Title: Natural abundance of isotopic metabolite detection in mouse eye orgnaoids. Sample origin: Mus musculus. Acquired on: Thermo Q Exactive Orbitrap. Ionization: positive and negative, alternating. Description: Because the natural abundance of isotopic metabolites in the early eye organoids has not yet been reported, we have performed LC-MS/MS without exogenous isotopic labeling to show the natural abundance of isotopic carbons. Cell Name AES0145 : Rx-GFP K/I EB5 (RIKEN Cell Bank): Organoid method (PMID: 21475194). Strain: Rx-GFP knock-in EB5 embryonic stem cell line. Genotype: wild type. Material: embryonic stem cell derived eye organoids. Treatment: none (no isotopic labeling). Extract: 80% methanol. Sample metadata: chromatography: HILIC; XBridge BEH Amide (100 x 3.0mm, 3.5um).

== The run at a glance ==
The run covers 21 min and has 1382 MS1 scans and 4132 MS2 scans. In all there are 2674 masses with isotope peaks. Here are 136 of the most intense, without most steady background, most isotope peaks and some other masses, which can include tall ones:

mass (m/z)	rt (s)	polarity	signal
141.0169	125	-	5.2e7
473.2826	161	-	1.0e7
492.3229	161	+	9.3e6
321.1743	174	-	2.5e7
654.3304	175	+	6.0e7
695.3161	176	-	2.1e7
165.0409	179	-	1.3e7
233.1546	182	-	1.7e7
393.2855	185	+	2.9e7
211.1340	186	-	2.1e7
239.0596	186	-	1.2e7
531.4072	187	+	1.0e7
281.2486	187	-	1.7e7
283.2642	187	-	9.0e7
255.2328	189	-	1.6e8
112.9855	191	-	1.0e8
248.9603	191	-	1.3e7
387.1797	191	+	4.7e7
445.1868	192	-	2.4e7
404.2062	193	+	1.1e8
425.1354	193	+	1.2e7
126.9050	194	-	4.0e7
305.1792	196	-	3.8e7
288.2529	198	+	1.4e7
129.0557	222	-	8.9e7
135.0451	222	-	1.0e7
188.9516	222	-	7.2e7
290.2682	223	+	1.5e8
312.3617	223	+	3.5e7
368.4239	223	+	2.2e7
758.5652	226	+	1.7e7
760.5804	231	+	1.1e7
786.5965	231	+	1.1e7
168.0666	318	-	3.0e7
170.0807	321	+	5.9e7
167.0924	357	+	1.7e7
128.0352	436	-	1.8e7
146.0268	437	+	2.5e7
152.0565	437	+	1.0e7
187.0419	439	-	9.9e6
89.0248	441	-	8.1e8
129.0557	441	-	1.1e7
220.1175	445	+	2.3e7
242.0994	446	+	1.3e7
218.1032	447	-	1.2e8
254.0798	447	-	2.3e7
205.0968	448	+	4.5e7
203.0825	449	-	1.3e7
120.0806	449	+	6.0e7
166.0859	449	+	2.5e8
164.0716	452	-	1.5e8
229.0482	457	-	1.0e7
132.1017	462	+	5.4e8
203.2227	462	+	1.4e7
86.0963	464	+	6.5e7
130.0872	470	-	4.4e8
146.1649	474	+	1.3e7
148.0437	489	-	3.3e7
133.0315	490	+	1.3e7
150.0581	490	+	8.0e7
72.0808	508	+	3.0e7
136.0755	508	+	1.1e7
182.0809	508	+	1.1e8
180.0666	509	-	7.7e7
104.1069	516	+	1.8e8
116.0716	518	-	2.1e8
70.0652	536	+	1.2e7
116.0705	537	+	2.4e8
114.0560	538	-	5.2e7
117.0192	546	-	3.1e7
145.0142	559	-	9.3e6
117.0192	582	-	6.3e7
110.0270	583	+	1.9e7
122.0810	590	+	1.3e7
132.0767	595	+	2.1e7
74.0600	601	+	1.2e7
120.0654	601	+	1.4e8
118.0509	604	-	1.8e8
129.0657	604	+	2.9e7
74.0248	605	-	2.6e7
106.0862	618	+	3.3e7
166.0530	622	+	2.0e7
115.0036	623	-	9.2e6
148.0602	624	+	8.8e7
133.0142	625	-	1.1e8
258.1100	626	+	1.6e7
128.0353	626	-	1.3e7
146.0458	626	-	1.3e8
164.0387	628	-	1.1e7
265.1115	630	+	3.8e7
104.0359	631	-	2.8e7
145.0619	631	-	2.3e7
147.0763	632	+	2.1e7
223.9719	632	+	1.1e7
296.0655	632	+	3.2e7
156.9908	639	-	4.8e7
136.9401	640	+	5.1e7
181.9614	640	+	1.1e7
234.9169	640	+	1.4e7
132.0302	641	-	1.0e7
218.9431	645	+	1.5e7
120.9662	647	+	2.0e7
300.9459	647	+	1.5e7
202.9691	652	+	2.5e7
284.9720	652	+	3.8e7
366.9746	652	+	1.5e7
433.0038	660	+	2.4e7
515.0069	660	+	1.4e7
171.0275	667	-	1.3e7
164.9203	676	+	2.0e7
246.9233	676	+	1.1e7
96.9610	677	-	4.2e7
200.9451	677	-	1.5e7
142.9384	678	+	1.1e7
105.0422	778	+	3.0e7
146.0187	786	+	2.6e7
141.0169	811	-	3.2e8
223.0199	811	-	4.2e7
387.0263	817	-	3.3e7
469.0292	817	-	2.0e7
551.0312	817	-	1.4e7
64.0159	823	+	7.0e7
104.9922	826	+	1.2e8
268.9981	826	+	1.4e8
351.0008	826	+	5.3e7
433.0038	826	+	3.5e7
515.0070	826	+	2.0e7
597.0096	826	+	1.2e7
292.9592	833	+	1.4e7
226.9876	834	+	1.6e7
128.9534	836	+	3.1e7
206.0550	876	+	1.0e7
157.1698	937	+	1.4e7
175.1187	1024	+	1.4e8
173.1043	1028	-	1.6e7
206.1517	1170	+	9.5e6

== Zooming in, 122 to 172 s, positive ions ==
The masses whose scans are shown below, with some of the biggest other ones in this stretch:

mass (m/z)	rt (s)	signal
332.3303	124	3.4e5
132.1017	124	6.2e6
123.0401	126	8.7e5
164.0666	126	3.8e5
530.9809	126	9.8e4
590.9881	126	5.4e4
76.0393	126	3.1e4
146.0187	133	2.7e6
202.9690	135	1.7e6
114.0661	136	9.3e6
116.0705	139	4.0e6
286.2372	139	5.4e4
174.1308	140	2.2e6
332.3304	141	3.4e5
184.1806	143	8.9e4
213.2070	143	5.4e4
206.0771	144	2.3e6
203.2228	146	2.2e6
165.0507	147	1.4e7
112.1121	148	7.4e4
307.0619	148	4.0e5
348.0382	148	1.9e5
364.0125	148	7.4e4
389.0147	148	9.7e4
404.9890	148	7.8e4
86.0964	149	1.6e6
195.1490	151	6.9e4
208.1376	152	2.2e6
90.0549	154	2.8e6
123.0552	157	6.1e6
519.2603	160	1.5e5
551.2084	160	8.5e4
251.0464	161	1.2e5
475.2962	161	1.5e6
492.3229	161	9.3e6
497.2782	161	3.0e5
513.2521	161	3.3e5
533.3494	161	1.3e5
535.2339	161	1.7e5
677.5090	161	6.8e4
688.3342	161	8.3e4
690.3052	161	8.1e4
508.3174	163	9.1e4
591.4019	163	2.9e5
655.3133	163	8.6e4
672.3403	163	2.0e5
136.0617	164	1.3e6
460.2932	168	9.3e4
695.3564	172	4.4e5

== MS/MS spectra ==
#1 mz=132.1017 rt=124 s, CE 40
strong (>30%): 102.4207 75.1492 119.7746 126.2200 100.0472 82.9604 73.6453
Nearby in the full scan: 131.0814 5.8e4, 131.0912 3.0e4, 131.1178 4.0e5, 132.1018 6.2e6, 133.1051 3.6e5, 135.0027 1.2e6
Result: Composition C6H14NO2+; not identified further. A better scan would help confirm this. Some main peaks are unassigned, so the spectrum may be mixed.

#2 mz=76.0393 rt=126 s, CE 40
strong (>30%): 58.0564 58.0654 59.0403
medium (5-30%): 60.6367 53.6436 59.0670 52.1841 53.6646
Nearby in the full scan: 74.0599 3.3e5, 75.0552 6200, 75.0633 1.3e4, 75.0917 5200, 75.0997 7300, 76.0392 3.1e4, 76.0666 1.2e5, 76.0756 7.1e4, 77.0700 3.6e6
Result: Composition C2H6NO2+; not identified further. Some main peaks are unassigned, so the spectrum may be mixed. The spectrum may be mixed.

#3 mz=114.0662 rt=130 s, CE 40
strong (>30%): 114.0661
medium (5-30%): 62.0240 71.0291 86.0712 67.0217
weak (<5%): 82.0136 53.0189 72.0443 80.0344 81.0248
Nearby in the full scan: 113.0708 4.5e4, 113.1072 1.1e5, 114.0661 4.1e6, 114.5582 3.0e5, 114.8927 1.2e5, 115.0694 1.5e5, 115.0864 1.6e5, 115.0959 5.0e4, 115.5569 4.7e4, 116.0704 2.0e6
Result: Best ion formula, uncertain: C4H8N3O+. The call may need more than this one scan.

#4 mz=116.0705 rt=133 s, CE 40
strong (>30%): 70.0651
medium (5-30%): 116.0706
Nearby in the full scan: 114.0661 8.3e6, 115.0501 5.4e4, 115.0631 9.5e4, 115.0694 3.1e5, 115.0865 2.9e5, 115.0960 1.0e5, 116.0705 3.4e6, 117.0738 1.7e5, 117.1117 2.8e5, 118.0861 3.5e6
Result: Ion C5H10NO2+, likely [M+H]+ of C5H9NO2; structure open. Likely class: Carboxylic acids and derivatives. A better scan would help confirm this.
Assigned peaks:
- 70.0651 C4H8N+ loss of CH2O2
- 116.0706 C5H10NO2+ precursor
Structure candidates for C5H9NO2 [M+H]+, most likely first:
- Proline, O=C(O)C1CCCN1 (0.31)
- Allylglycine, C=CCC(N)C(=O)O (0.03)
- other (0.66)

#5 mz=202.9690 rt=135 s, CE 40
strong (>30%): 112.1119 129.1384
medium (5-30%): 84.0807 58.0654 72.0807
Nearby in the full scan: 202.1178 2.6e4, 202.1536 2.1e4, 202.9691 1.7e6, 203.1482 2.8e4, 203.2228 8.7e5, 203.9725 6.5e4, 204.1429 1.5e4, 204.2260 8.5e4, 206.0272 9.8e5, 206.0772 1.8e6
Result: Not annotated.

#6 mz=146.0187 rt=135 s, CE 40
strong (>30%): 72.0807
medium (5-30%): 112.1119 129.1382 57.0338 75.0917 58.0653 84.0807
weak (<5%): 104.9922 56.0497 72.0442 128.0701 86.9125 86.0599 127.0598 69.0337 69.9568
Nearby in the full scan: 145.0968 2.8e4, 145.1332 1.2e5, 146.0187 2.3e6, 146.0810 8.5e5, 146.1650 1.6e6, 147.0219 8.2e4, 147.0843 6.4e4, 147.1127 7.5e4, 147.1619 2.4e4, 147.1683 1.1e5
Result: Unassigned. The spectrum may be mixed.

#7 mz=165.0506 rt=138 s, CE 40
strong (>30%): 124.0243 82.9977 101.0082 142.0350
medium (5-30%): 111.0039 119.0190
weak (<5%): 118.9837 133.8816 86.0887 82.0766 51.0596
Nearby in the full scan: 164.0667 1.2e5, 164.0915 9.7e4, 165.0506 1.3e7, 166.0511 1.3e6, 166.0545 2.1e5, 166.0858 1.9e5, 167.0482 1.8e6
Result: Likely magnesium adduct ion: MgC6H9N2O2+.

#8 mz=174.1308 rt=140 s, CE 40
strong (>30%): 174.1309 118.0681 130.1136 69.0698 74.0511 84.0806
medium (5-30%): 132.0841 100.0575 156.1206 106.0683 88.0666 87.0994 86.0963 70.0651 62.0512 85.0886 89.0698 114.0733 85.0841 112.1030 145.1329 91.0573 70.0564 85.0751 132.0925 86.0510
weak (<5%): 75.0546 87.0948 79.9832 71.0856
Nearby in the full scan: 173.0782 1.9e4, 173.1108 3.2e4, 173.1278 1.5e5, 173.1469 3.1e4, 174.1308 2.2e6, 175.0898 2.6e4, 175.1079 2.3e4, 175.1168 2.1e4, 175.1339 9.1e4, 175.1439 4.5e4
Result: Best ion formula, uncertain: C9H20NS+. The call may need more than this one scan.

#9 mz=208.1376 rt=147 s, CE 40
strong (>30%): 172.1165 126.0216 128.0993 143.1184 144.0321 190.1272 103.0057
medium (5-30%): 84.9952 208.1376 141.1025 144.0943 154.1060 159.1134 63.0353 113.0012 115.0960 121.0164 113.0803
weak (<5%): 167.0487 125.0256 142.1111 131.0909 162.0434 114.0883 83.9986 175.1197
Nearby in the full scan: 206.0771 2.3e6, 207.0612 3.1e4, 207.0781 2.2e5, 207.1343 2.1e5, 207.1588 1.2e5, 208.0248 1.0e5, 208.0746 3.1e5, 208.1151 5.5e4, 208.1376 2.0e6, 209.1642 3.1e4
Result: Neutral losses: H2O to 190.1272, 2 H2O to 172.1165, 3 H2O to 154.1060.

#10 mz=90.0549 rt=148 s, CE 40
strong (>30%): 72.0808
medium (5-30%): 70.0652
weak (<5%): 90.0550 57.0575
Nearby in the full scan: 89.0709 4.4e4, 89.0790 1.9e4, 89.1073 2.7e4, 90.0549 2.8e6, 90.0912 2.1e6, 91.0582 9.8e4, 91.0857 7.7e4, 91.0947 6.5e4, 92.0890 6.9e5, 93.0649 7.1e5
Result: Composition C3H8NO2+; not identified further. Some main peaks are unassigned, so the spectrum may be mixed.

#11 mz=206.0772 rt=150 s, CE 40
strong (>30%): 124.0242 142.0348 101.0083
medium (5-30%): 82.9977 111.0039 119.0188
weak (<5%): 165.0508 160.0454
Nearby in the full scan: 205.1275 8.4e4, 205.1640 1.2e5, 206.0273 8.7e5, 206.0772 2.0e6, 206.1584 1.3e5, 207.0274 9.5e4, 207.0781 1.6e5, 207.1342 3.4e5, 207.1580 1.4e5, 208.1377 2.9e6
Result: Likely magnesium adduct ion: MgC8H12N3O2+.

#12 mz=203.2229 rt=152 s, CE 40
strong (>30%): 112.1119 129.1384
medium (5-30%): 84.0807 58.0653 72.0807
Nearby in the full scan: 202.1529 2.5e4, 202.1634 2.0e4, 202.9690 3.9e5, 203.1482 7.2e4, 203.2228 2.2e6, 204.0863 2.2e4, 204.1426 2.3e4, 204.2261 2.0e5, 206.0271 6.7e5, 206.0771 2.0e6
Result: Composition C10H27N4+; not identified further. Some main peaks are unassigned, so the spectrum may be mixed.

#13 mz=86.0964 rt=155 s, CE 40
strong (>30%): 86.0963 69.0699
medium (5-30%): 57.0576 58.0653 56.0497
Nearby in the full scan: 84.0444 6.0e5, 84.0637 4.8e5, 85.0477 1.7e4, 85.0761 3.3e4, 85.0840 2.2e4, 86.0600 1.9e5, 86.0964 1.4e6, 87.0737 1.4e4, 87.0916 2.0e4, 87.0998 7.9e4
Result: Ion C5H12N+, likely [M+H]+ of C5H11N; structure open.
Assigned peaks:
- 56.0497 C3H6N+ loss of C2H6
- 58.0653 C3H8N+ loss of C2H4
- 69.0699 C5H9+ loss of NH3
- 86.0963 C5H12N+ precursor

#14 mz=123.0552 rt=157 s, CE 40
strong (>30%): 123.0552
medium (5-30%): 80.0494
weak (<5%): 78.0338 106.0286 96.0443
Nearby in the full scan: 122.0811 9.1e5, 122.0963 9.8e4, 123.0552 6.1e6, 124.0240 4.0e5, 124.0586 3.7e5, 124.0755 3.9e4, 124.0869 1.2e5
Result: [M+H]+ of C6H6N2O; probably Nicotinamide, NC(=O)c1cccnc1 or a near isomer.
Assigned peaks:
- 78.0338 C5H4N+ loss of CH3NO
- 80.0494 C5H6N+ loss of HNCO
- 96.0443 C5H6NO+ loss of HCN
- 106.0286 C6H4NO+ loss of NH3
- 123.0552 C6H7N2O+ precursor
Structure candidates for C6H6N2O [M+H]+, most likely first:
- Nicotinamide, NC(=O)c1cccnc1 (0.45)
- other (0.55)

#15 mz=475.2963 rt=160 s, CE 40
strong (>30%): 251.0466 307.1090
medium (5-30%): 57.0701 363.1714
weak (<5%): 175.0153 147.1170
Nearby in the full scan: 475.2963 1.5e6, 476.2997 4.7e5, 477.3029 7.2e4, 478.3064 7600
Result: [M+H]+ of C28H43O4P; best candidate, uncertain: bis(2,4-ditert-butylphenyl) hydrogen phosphate, CC(C)(C)c1ccc(OP(=O)(O)Oc2ccc(C(C)(C)C)cc2C(C)(C)C)c(C(C)(C)C)c1. Likely class: Organic phosphoric acids and derivatives.
Assigned peaks:
- 57.0701 C4H9+
- 251.0466 C12H12O4P+
- 307.1090 C16H20O4P+ loss of C12H24
- 363.1714 C20H28O4P+ loss of C8H16
Structure candidates for C28H43O4P [M+H]+, most likely first:
- bis(2,4-ditert-butylphenyl) hydrogen phosphate, CC(C)(C)c1ccc(OP(=O)(O)Oc2ccc(C(C)(C)C)cc2C(C)(C)C)c(C(C)(C)C)c1 (0.52)
- other (0.48)

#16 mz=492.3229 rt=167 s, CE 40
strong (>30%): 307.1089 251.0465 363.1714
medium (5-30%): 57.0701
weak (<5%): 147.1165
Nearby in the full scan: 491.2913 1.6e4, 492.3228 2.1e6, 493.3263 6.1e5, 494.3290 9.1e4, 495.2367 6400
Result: Appears at about the same time as scan 15, and together they fit one molecule, C28H43O4P, as [M+H]+ there and [M+NH4]+ here. The ion is then C28H47NO4P+.
Assigned peaks:
- 57.0701 C4H9+
- 251.0465 C12H12O4P+
- 307.1089 C16H20O4P+ loss of C12H27N
- 363.1714 C20H28O4P+ loss of C8H19N
Structure candidates for C28H43O4P [M+NH4]+, most likely first:
- bis(2,4-ditert-butylphenyl) hydrogen phosphate, CC(C)(C)c1ccc(OP(=O)(O)Oc2ccc(C(C)(C)C)cc2C(C)(C)C)c(C(C)(C)C)c1 (0.12)
- other (0.88)

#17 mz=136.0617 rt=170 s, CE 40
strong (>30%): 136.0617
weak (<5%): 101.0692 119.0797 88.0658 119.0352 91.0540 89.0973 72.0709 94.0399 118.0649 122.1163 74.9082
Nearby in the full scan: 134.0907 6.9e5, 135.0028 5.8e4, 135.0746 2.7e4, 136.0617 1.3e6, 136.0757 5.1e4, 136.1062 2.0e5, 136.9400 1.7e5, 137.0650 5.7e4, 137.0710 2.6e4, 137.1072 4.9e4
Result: Composition C5H6N5+; not identified further.

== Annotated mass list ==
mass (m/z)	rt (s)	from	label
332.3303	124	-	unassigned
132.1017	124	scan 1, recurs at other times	probably C6H14NO2+ (the spectrum may be mixed) (perhaps background, or a peak's tail)
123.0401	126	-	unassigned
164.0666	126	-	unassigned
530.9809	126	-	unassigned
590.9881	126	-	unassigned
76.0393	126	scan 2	probably C2H6NO2+ (the spectrum may be mixed)
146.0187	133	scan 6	unassigned
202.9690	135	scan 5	unassigned
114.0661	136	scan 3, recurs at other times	tentatively C4H8N3O+ (perhaps background, or a peak's tail)
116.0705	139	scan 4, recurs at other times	probably C5H9NO2 [M+H]+ (perhaps background, or a peak's tail)
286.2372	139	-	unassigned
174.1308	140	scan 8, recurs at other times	tentatively C9H20NS+ (perhaps background, or a peak's tail)
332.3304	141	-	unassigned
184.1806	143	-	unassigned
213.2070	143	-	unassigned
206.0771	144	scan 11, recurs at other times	probably a magnesium adduct ion (perhaps background, or a peak's tail)
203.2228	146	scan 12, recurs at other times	probably C10H27N4+ (the spectrum may be mixed) (perhaps background, or a peak's tail)
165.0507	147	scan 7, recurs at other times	probably a magnesium adduct ion (perhaps background, or a peak's tail)
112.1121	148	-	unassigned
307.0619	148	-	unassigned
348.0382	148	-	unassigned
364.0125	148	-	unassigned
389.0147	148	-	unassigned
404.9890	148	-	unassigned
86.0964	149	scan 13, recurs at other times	probably C5H11N [M+H]+ (perhaps background, or a peak's tail)
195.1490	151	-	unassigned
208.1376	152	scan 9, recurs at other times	unassigned (perhaps background, or a peak's tail)
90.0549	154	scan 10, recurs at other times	probably C3H8NO2+ (the spectrum may be mixed) (perhaps background, or a peak's tail)
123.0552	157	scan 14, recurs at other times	likely Nicotinamide or an isomer, C6H6N2O [M+H]+ (perhaps background, or a peak's tail)
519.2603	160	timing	probably [M+2Na-H]+ of the molecule that gives 475.2962 (C28H43O4P), usually a lab contaminant
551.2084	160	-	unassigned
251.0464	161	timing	probably an in-source fragment of the molecule that gives 475.2962 (C28H43O4P), usually a lab contaminant
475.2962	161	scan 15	tentatively bis(2,4-ditert-butylphenyl) hydrogen phosphate, C28H43O4P [M+H]+, usually a lab contaminant
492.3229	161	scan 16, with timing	probably [M+NH4]+ of the molecule that gives 475.2962 (C28H43O4P), usually a lab contaminant
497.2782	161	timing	probably [M+Na]+ of the molecule that gives 475.2962 (C28H43O4P), usually a lab contaminant
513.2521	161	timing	probably [M+K]+ of the molecule that gives 475.2962 (C28H43O4P), usually a lab contaminant
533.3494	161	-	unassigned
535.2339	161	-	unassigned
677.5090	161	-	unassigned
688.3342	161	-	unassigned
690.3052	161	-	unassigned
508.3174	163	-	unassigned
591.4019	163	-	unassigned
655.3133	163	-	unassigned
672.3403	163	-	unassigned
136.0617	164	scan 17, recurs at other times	probably C5H6N5+ (perhaps background, or a peak's tail)
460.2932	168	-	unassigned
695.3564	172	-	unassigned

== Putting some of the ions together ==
- At 161 s, 6 masses probably come from one molecule, tentatively bis(2,4-ditert-butylphenyl) hydrogen phosphate (C28H43O4P), usually a lab contaminant: 475.2962 [M+H]+, 497.2782 [M+Na]+, 492.3229 [M+NH4]+, 513.2521 [M+K]+, 519.2603 [M+2Na-H]+ and 251.0464 fragment.